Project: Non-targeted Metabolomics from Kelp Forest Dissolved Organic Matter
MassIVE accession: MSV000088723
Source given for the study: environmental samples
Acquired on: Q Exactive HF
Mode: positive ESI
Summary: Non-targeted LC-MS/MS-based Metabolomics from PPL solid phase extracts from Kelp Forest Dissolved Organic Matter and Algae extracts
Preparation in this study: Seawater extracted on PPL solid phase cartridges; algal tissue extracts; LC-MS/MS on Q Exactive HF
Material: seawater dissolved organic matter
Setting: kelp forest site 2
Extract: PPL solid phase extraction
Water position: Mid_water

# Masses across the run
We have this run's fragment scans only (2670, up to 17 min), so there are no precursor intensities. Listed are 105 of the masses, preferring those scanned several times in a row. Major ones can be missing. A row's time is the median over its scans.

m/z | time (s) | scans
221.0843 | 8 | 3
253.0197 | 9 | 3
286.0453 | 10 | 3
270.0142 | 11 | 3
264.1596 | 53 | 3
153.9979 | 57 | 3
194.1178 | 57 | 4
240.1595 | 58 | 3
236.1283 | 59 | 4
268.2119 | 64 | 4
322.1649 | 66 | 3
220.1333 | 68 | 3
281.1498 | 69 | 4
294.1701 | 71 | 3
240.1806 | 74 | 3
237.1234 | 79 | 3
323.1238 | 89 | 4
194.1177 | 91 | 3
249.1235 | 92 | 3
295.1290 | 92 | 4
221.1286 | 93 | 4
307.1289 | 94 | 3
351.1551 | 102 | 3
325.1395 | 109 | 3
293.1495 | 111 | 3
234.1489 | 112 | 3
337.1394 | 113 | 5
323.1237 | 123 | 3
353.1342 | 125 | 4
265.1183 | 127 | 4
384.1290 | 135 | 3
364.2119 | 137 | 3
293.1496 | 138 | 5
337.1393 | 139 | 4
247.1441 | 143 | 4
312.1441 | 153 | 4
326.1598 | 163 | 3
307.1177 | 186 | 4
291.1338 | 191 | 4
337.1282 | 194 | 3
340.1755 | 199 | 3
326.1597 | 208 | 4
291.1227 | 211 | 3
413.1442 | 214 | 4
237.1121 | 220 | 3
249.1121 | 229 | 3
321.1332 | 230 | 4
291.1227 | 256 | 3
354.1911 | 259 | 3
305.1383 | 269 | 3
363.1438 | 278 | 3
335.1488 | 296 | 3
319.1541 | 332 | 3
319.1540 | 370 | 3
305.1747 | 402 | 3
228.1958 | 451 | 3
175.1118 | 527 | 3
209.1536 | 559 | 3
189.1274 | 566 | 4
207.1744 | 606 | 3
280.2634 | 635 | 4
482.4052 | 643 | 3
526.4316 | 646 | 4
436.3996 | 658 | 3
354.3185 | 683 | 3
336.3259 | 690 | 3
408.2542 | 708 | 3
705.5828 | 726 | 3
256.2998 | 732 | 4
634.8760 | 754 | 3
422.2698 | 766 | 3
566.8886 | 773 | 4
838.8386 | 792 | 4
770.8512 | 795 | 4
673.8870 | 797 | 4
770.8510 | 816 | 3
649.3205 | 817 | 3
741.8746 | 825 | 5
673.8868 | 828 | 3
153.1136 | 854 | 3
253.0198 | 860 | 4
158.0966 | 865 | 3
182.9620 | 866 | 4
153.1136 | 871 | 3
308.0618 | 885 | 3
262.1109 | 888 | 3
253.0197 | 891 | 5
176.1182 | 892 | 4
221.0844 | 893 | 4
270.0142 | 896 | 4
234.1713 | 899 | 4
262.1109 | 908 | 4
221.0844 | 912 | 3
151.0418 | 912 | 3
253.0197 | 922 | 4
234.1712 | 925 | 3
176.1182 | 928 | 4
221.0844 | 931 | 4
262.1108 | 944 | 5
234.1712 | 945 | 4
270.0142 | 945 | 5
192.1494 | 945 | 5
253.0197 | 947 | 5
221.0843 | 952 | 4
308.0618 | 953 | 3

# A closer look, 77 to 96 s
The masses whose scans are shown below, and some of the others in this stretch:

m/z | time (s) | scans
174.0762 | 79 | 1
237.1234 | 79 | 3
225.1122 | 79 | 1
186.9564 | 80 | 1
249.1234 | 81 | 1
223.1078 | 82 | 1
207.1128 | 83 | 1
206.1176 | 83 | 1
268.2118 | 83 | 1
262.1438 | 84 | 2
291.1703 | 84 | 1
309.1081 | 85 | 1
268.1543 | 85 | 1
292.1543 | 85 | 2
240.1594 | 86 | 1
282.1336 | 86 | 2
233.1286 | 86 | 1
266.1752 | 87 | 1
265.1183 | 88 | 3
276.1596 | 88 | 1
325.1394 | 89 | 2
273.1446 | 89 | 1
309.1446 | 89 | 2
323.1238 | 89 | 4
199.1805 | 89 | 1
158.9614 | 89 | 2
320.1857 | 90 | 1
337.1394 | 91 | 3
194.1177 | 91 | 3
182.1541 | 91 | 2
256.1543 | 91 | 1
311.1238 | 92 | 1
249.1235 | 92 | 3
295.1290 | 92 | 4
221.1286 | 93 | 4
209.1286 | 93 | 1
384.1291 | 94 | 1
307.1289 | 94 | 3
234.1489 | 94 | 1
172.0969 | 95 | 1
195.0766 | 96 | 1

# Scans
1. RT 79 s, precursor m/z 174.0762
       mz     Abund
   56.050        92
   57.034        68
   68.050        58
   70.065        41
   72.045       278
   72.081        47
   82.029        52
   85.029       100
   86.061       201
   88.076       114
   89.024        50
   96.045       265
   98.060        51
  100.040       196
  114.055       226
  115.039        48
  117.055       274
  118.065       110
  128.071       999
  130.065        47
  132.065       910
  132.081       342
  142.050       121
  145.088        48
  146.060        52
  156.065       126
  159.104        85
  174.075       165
Ion formula C7H12NO4+; adduct and structure open. Estimated probability 1.00.
Peaks: 174.075: precursor; 156.065: C7H10NO3+ (H2O lost); 142.050: C6H8NO3+ (CH4O lost); 132.065: C5H10NO3+ (C2H2O lost); 128.071: C6H10NO2+ (CH2O2 lost); 117.055: C5H9O3+ (C2H3NO lost); 115.039: C5H7O3+ (C2H5NO lost); 114.055: C5H8NO2+ (C2H4O2 lost); 100.040: C4H6NO2+ (C3H6O2 lost); 98.060: C5H8NO+ (C2H4O3 lost); 96.045: C5H6NO+ (C2H6O3 lost); 89.024: C3H5O3+ (C4H7NO lost); 88.076: C4H10NO+ (C3H2O3 lost); 86.061: C4H8NO+ (C3H4O3 lost); 85.029: C4H5O2+ (C3H7NO2 lost); 82.029: C4H4NO+ (C3H8O3 lost); 72.081: C4H10N+; 72.045: C3H6NO+; 70.065: C4H8N+; 68.050: C4H6N+; 57.034: C3H5O+; 56.050: C3H6N+

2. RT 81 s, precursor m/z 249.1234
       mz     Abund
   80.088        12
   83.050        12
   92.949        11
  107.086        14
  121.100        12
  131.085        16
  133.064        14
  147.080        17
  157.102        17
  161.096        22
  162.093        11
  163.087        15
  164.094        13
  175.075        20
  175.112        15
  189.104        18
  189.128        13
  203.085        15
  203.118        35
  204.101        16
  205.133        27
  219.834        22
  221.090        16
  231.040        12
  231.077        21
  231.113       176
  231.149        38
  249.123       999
Ion formula C13H17N2O3+; adduct and structure open. Estimated probability 1.00.
Peaks: 249.123: precursor; 231.113: C13H15N2O2+ (H2O lost); 205.133: C12H17N2O+ (CO2 lost); 203.118: C12H15N2O+ (CH2O2 lost); 189.104: C11H13N2O+ (C2H4O2 lost); 175.112: C12H15O+ (CH2N2O2 lost); 175.075: C11H11O2+ (C2H6N2O lost); 163.087: C9H11N2O+ (C4H6O2 lost); 161.096: C11H13O+ (C2H4N2O2 lost); 157.102: C12H13+ (CH4N2O3 lost); 147.080: C10H11O+; 131.085: C10H11+; 107.086: C8H11+; 83.050: C5H7O+

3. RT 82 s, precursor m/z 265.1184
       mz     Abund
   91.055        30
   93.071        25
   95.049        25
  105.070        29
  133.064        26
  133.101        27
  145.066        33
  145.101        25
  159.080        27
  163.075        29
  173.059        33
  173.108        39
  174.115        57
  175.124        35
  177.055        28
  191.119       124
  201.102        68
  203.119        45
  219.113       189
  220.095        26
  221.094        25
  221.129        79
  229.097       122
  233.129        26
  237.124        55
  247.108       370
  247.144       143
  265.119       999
Ion formula C13H17N2O4+; adduct and structure open. Estimated probability 1.00.
Peaks: 265.119: precursor; 247.108: C13H15N2O3+ (H2O lost); 237.124: C12H17N2O3+ (CO lost); 229.097: C13H13N2O2+ (2 H2O lost); 221.129: C12H17N2O2+ (CO2 lost); 219.113: C12H15N2O2+ (CH2O2 lost); 203.119: C12H15N2O+ (CH2O3 lost); 201.102: C12H13N2O+ (CH2O2 + H2O lost); 191.119: C11H15N2O+ (C2H2O3 lost); 177.055: C10H9O3+ (C3H8N2O lost); 175.124: C11H15N2+ (C2H2O4 lost); 174.115: C11H14N2+•; 173.108: C11H13N2+ (C2H4O4 lost); 173.059: C11H9O2+ (C2H8N2O2 lost); 163.075: C10H11O2+; 159.080: C11H11O+; 145.101: C11H13+; 145.066: C10H9O+; 133.101: C10H13+; 105.070: C8H9+; 95.049: C6H7O+; 93.071: C7H9+; 91.055: C7H7+

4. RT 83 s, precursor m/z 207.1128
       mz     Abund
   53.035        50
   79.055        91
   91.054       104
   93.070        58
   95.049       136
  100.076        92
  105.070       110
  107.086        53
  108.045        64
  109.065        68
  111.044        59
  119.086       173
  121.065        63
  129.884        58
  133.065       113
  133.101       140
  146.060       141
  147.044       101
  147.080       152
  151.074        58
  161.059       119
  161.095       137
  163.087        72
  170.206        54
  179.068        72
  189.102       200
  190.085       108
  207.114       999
Ion formula C11H15N2O2+; adduct and structure open. Estimated probability 0.94.
Peaks: 207.114: precursor; 189.102: C11H13N2O+ (H2O lost); 163.087: C9H11N2O+ (C2H4O lost); 147.080: C10H11O+ (CH4N2O lost); 147.044: C9H7O2+ (C2H8N2 lost); 146.060: C9H8NO+ (C2H7NO lost); 133.101: C10H13+ (CH2N2O2 lost); 133.065: C9H9O+ (C2H6N2O lost); 121.065: C8H9O+ (C3H6N2O lost); 119.086: C9H11+ (C2H4N2O2 lost); 111.044: C6H7O2+ (C5H8N2 lost); 109.065: C7H9O+ (C4H6N2O lost); 108.045: C6H6NO+ (C5H9NO lost); 107.086: C8H11+; 105.070: C8H9+; 100.076: C5H10NO+; 95.049: C6H7O+; 93.070: C7H9+; 91.054: C7H7+; 79.055: C6H7+

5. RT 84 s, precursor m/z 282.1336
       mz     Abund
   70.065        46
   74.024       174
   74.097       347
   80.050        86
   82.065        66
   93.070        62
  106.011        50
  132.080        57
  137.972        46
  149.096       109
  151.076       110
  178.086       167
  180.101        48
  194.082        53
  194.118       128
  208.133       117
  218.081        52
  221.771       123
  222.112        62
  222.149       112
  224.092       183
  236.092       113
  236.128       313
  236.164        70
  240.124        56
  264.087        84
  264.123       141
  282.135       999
Ion C14H20NO5+, likely [M+H]+ of C14H19NO5; structure open. Estimated probability 0.94. Likely class: Carboxylic acids and derivatives.
Ranked candidates for C14H19NO5 [M+H]+: 0.12 CC(=O)CC(C)NC(Cc1ccc(O)c(O)c1)C(=O)O; 0.88 something else
Peaks: 282.135: precursor; 264.123: C14H18NO4+ (H2O lost); 240.124: C12H18NO4+ (C2H2O lost); 236.128: C13H18NO3+ (CH2O2 lost); 236.092: C12H14NO4+ (C2H6O lost); 224.092: C11H14NO4+ (C3H6O lost); 208.133: C12H18NO2+ (C2H2O3 lost); 194.118: C11H16NO2+ (C3H4O3 lost); 194.082: C10H12NO3+ (C4H8O2 lost); 151.076: C9H11O2+; 149.096: C10H13O+; 132.080: C9H10N+; 93.070: C7H9+; 82.065: C5H8N+; 80.050: C5H6N+; 74.097: C4H12N+; 74.024: C2H4NO2+; 70.065: C4H8N+

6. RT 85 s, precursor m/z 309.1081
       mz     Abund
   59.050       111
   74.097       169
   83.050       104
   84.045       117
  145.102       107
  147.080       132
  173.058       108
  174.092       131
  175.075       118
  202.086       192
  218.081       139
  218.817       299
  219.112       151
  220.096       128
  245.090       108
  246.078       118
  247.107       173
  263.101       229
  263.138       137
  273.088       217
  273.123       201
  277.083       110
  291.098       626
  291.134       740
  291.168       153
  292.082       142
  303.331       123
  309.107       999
Ion C14H17N2O6+, likely [M+H]+ of C14H16N2O6; structure open. A better scan would help confirm this. Estimated probability 0.71.
Ranked candidates for C14H16N2O6 [M+H]+: 0.16 Indicaxanthin, O=C([O-])C1=CC(=CC=[N+]2CCCC2C(=O)O)CC(C(=O)O)N1; 0.03 CCOc1c2n(cc(C(=O)O)c1=O)CC1OCC(C)N1C2=O; 0.81 something else
Peaks: 309.107: precursor; 292.082: C14H14NO6+ (NH3 lost); 291.098: C14H15N2O5+ (H2O lost); 277.083: C13H13N2O5+ (CH4O lost); 273.088: C14H13N2O4+ (2 H2O lost); 246.078: C13H12NO4+ (CH5NO2 lost); 245.090: C10H15NO6+•; 218.081: C12H12NO3+ (C2H5NO3 lost); 202.086: C12H12NO2+; 175.075: C11H11O2+; 174.092: C11H12NO+; 147.080: C10H11O+; 145.102: C11H13+; 84.045: C4H6NO+; 83.050: C5H7O+; 74.097: C4H12N+; 59.050: C3H7O+

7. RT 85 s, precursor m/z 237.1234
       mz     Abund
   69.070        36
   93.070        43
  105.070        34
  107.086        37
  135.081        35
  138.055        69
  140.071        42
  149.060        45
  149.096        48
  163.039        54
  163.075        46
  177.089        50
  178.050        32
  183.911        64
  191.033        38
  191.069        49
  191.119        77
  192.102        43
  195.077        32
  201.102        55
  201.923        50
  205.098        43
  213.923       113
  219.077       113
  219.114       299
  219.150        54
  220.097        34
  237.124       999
Ion formula C12H17N2O3+; adduct and structure open. Estimated probability 0.97.
Peaks: 237.124: precursor; 220.097: C12H14NO3+ (NH3 lost); 219.114: C12H15N2O2+ (H2O lost); 205.098: C11H13N2O2+ (CH4O lost); 201.102: C12H13N2O+ (2 H2O lost); 195.077: C9H11N2O3+ (C3H6 lost); 192.102: C11H14NO2+ (CH3NO lost); 191.119: C11H15N2O+ (CH2O2 lost); 178.050: C9H8NO3+ (C3H9N lost); 163.075: C10H11O2+ (C2H6N2O lost); 163.039: C9H7O3+ (C3H10N2 lost); 149.096: C10H13O+ (C2H4N2O2 lost); 149.060: C9H9O2+ (C3H8N2O lost); 140.071: C7H10NO2+ (C5H7NO lost); 138.055: C7H8NO2+ (C5H9NO lost); 135.081: C9H11O+; 107.086: C8H11+; 105.070: C8H9+; 93.070: C7H9+; 69.070: C5H9+

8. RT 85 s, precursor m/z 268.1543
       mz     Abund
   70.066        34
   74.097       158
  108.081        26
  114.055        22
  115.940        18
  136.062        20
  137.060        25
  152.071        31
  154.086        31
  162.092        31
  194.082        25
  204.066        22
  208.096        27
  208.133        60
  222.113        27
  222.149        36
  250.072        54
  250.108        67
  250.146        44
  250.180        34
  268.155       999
Ion formula C14H22NO4+; adduct and structure open. Estimated probability 0.94.
Ranked candidates for C14H21NO4 [M+H]+: 0.12 Aspersitin, CCC(C)C(=O)C1=C(N)C(C)(O)C(=O)C(C)=C1OC; 0.88 something else
Peaks: 268.155: precursor; 222.149: C13H20NO2+ (CH2O2 lost); 222.113: C12H16NO3+ (C2H6O lost); 208.133: C12H18NO2+ (C2H4O2 lost); 208.096: C11H14NO3+ (C3H8O lost); 194.082: C10H12NO3+ (C4H10O lost); 162.092: C10H12NO+; 154.086: C8H12NO2+; 152.071: C8H10NO2+; 137.060: C8H9O2+; 114.055: C5H8NO2+; 108.081: C7H10N+; 74.097: C4H12N+; 70.066: C4H8N+

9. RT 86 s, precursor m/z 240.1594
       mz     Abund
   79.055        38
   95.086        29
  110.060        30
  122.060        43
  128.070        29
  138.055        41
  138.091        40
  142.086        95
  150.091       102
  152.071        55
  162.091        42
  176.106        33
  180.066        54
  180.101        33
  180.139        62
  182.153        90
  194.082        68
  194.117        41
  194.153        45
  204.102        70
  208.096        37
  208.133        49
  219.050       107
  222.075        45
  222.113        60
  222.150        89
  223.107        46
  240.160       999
Ion C13H22NO3+, likely [M+H]+ of C13H21NO3; structure open.

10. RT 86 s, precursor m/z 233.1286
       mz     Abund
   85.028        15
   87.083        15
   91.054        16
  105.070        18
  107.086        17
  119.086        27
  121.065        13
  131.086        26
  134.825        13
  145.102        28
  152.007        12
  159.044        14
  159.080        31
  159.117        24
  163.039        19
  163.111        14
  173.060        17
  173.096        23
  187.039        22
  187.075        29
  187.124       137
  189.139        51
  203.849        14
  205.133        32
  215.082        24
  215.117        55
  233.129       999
Ion formula C13H17N2O2+; adduct and structure open. Estimated probability 1.00.
Ranked candidates for C13H16N2O2 [M+H]+: 0.16 Pirmagrel, O=C(O)CCCCCc1cccc2cncn12; 0.84 something else
Peaks: 233.129: precursor; 189.139: C12H17N2+ (CO2 lost); 187.124: C12H15N2+ (CH2O2 lost); 173.096: C12H13O+ (CH4N2O lost); 173.060: C11H9O2+ (C2H8N2 lost); 163.111: C11H15O+ (C2H2N2O lost); 159.117: C12H15+ (CH2N2O2 lost); 159.080: C11H11O+ (C2H6N2O lost); 159.044: C10H7O2+ (C3H10N2 lost); 145.102: C11H13+ (C2H4N2O2 lost); 131.086: C10H11+; 121.065: C8H9O+; 119.086: C9H11+; 107.086: C8H11+; 105.070: C8H9+; 91.054: C7H7+; 85.028: C4H5O2+

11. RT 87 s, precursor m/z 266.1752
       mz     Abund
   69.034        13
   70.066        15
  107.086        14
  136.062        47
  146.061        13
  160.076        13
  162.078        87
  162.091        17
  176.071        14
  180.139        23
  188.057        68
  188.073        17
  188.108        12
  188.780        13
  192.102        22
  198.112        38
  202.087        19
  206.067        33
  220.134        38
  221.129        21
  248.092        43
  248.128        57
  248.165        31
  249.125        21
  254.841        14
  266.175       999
Ion formula C15H24NO3+; adduct and structure open. A better scan would help confirm this.

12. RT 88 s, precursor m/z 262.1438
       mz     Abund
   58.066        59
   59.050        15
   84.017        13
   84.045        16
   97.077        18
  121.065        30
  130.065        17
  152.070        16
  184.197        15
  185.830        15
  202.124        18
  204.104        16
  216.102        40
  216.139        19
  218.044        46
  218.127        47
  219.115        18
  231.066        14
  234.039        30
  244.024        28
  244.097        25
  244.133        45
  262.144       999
Ion formula probably C15H20NO3+.

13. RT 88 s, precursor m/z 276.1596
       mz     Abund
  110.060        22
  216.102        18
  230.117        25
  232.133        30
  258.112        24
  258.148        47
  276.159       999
Ion formula C16H22NO3+; adduct and structure open.

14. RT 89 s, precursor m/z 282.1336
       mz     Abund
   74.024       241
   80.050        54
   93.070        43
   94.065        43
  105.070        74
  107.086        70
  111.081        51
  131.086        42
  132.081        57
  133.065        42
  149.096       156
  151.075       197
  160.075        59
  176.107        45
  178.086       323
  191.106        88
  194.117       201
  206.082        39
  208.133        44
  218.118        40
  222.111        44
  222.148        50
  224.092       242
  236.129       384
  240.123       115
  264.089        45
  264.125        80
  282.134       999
Ion C14H20NO5+, likely [M+H]+ of C14H19NO5; structure open. Estimated probability 0.94. Likely class: Carboxylic acids and derivatives.
Ranked candidates for C14H19NO5 [M+H]+: 0.22 CC(=O)C=CC=C(C)C1CNC(C(=O)O)C1CC(=O)O (in silico); 0.78 something else
Peaks: 282.134: precursor; 264.125: C14H18NO4+ (H2O lost); 240.123: C12H18NO4+ (C2H2O lost); 236.129: C13H18NO3+ (CH2O2 lost); 224.092: C11H14NO4+ (C3H6O lost); 218.118: C13H16NO2+ (CH2O2 + H2O lost); 208.133: C12H18NO2+ (C2H2O3 lost); 206.082: C11H12NO3+ (C3H8O2 lost); 194.117: C11H16NO2+ (C3H4O3 lost); 178.086: C10H12NO2+; 176.107: C11H14NO+; 160.075: C10H10NO+; 151.075: C9H11O2+; 149.096: C10H13O+; 133.065: C9H9O+; 132.081: C9H10N+; 131.086: C10H11+; 111.081: C7H11O+; 107.086: C8H11+; 105.070: C8H9+; 94.065: C6H8N+; 93.070: C7H9+; 80.050: C5H6N+; 74.024: C2H4NO2+

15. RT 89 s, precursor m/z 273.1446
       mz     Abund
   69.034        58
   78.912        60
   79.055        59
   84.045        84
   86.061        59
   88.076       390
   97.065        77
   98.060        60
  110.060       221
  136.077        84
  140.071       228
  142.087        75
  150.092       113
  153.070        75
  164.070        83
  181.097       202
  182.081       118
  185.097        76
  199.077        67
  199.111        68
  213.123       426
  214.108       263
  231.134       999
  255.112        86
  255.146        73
Ion formula C12H21N2O5+; adduct and structure open. Estimated probability 0.98.
Peaks: 231.134: C10H19N2O4+ (C2H2O lost); 214.108: C10H16NO4+ (C2H5NO lost); 182.081: C9H12NO3+ (C3H9NO2 lost); 181.097: C9H13N2O2+ (C3H8O3 lost); 164.070: C9H10NO2+; 150.092: C9H12NO+; 142.087: C7H12NO2+; 140.071: C7H10NO2+; 136.077: C8H10NO+; 110.060: C6H8NO+; 98.060: C5H8NO+; 97.065: C6H9O+; 88.076: C4H10NO+; 86.061: C4H8NO+; 84.045: C4H6NO+; 79.055: C6H7+; 69.034: C4H5O+

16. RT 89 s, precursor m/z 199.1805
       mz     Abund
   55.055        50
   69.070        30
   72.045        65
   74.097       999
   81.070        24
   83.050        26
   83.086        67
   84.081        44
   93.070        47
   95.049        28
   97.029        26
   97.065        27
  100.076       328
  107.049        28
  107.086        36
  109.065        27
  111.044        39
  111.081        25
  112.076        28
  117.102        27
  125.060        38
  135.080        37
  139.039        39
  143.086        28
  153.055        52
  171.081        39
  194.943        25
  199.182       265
Ion C11H23N2O+, likely [M+H]+ of C11H22N2O; structure open. Estimated probability 0.92. Likely class: Organic carbonic acids and derivatives.
Ranked candidates for C11H22N2O [M+H]+: 0.20 3-cyclohexyl-1,1-diethylurea, CCN(CC)C(=O)NC1CCCCC1; 0.80 something else
Peaks: 199.182: precursor; 100.076: C5H10NO+ (C6H13N lost); 93.070: C7H9+; 84.081: C5H10N+; 83.086: C6H11+; 74.097: C4H12N+; 72.045: C3H6NO+; 55.055: C4H7+

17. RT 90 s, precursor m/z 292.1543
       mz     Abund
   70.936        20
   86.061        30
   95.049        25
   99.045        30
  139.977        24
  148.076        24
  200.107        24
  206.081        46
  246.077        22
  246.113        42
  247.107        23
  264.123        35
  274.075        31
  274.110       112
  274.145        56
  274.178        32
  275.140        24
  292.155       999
Ion C16H22NO4+, likely [M+H]+ of C16H21NO4; structure open.

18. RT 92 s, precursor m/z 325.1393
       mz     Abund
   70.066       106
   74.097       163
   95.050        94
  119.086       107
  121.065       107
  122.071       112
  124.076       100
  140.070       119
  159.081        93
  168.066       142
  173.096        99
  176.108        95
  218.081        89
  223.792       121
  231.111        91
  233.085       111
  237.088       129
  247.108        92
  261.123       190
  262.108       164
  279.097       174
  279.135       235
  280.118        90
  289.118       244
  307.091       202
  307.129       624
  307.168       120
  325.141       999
Ion formula C15H21N2O6+; adduct and structure open. Estimated probability 0.90.
Peaks: 325.141: precursor; 307.129: C15H19N2O5+ (H2O lost); 289.118: C15H17N2O4+ (2 H2O lost); 280.118: C14H18NO5+ (CH3NO lost); 279.135: C14H19N2O4+ (CH2O2 lost); 262.108: C14H16NO4+ (CH5NO2 lost); 247.108: C13H15N2O3+ (C2H6O3 lost); 237.088: C11H13N2O4+ (C4H8O2 lost); 218.081: C12H12NO3+; 176.108: C11H14NO+; 173.096: C12H13O+; 168.066: C8H10NO3+; 159.081: C11H11O+; 140.070: C7H10NO2+; 124.076: C7H10NO+; 121.065: C8H9O+; 119.086: C9H11+; 95.050: C6H7O+; 74.097: C4H12N+; 70.066: C4H8N+

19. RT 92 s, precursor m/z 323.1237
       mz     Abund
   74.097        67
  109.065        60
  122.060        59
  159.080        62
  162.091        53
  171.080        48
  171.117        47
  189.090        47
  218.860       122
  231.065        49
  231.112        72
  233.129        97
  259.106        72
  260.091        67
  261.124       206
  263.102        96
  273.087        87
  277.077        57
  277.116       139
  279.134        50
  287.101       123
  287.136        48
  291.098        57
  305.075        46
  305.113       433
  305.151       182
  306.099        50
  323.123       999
Ion formula probably C15H19N2O6+.

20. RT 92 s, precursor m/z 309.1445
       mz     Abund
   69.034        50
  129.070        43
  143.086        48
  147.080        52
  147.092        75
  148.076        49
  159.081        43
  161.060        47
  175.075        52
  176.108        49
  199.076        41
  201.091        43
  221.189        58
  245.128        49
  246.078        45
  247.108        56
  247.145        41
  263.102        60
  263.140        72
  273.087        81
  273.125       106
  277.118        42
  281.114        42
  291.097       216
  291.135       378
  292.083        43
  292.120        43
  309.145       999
Ion formula C15H21N2O5+; adduct and structure open. Estimated probability 0.92.
Ranked candidates for C15H20N2O5 [M+H]+: 0.05 CC1(O)CC2OC(=O)C3(CCN=N3)C2CC2(C)OC(=O)CC12 (in silico); 0.03 CC1CC2OC(=O)C3(CCN=N3)C2C(O)C2(C)OC(=O)CC12 (in silico); 0.03 CC1CC2OC(=O)C3(CCN=N3)C2CC2(C)OC(=O)CC12O (in silico); 0.89 something else
Peaks: 309.145: precursor; 291.135: C15H19N2O4+ (H2O lost); 281.114: C13H17N2O5+ (C2H4 lost); 273.125: C15H17N2O3+ (2 H2O lost); 263.140: C14H19N2O3+ (CH2O2 lost); 247.145: C14H19N2O2+ (CH2O3 lost); 247.108: C13H15N2O3+ (C2H6O2 lost); 246.078: C13H12NO4+; 245.128: C14H17N2O2+ (CH2O2 + H2O lost); 201.091: C13H13O2+; 199.076: C13H11O2+; 176.108: C11H14NO+; 175.075: C11H11O2+; 161.060: C10H9O2+; 159.081: C11H11O+; 148.076: C9H10NO+; 147.092: C9H11N2+; 147.080: C10H11O+; 143.086: C11H11+; 129.070: C10H9+; 69.034: C4H5O+

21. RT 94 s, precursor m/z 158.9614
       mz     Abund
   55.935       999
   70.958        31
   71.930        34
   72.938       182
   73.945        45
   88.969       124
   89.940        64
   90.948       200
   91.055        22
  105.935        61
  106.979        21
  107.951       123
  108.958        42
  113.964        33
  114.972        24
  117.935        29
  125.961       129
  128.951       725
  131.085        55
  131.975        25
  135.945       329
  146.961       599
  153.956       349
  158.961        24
Likely salt cluster ion. Estimated probability 0.80.

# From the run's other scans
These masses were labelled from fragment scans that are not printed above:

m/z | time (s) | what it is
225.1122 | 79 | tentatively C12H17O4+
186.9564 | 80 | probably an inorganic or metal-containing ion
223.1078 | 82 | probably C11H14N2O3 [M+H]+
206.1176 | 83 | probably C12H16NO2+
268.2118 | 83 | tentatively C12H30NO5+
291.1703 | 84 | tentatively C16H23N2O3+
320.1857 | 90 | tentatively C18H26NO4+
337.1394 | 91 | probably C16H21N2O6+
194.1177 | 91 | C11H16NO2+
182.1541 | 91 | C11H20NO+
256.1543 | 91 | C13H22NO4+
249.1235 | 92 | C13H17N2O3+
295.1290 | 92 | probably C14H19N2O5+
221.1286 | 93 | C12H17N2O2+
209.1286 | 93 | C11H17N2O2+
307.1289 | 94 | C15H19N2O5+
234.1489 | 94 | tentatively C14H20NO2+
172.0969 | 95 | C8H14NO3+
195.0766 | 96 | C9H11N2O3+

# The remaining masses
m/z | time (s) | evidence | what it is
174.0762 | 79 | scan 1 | C7H12NO4+
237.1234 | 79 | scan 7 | C12H17N2O3+
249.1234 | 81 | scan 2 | C13H17N2O3+
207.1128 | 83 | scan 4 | C11H15N2O2+
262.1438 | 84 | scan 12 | tentatively C15H20NO3+
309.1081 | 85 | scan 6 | probably C14H16N2O6 [M+H]+
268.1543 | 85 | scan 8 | C14H22NO4+
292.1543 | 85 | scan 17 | probably C16H21NO4 [M+H]+
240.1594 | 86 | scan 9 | probably C13H21NO3 [M+H]+
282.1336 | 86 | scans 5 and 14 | probably C14H19NO5 [M+H]+
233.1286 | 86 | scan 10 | C13H17N2O2+
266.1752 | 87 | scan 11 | probably C15H24NO3+
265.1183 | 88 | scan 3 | C13H17N2O4+
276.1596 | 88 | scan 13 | probably C16H22NO3+
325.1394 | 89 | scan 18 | C15H21N2O6+
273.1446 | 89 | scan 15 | C12H21N2O5+
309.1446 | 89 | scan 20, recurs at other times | C15H21N2O5+ (perhaps background, or a peak's tail)
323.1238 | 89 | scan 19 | tentatively C15H19N2O6+
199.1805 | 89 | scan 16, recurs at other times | probably C11H22N2O [M+H]+ (perhaps background, or a peak's tail)
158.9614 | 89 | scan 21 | probably a salt cluster ion
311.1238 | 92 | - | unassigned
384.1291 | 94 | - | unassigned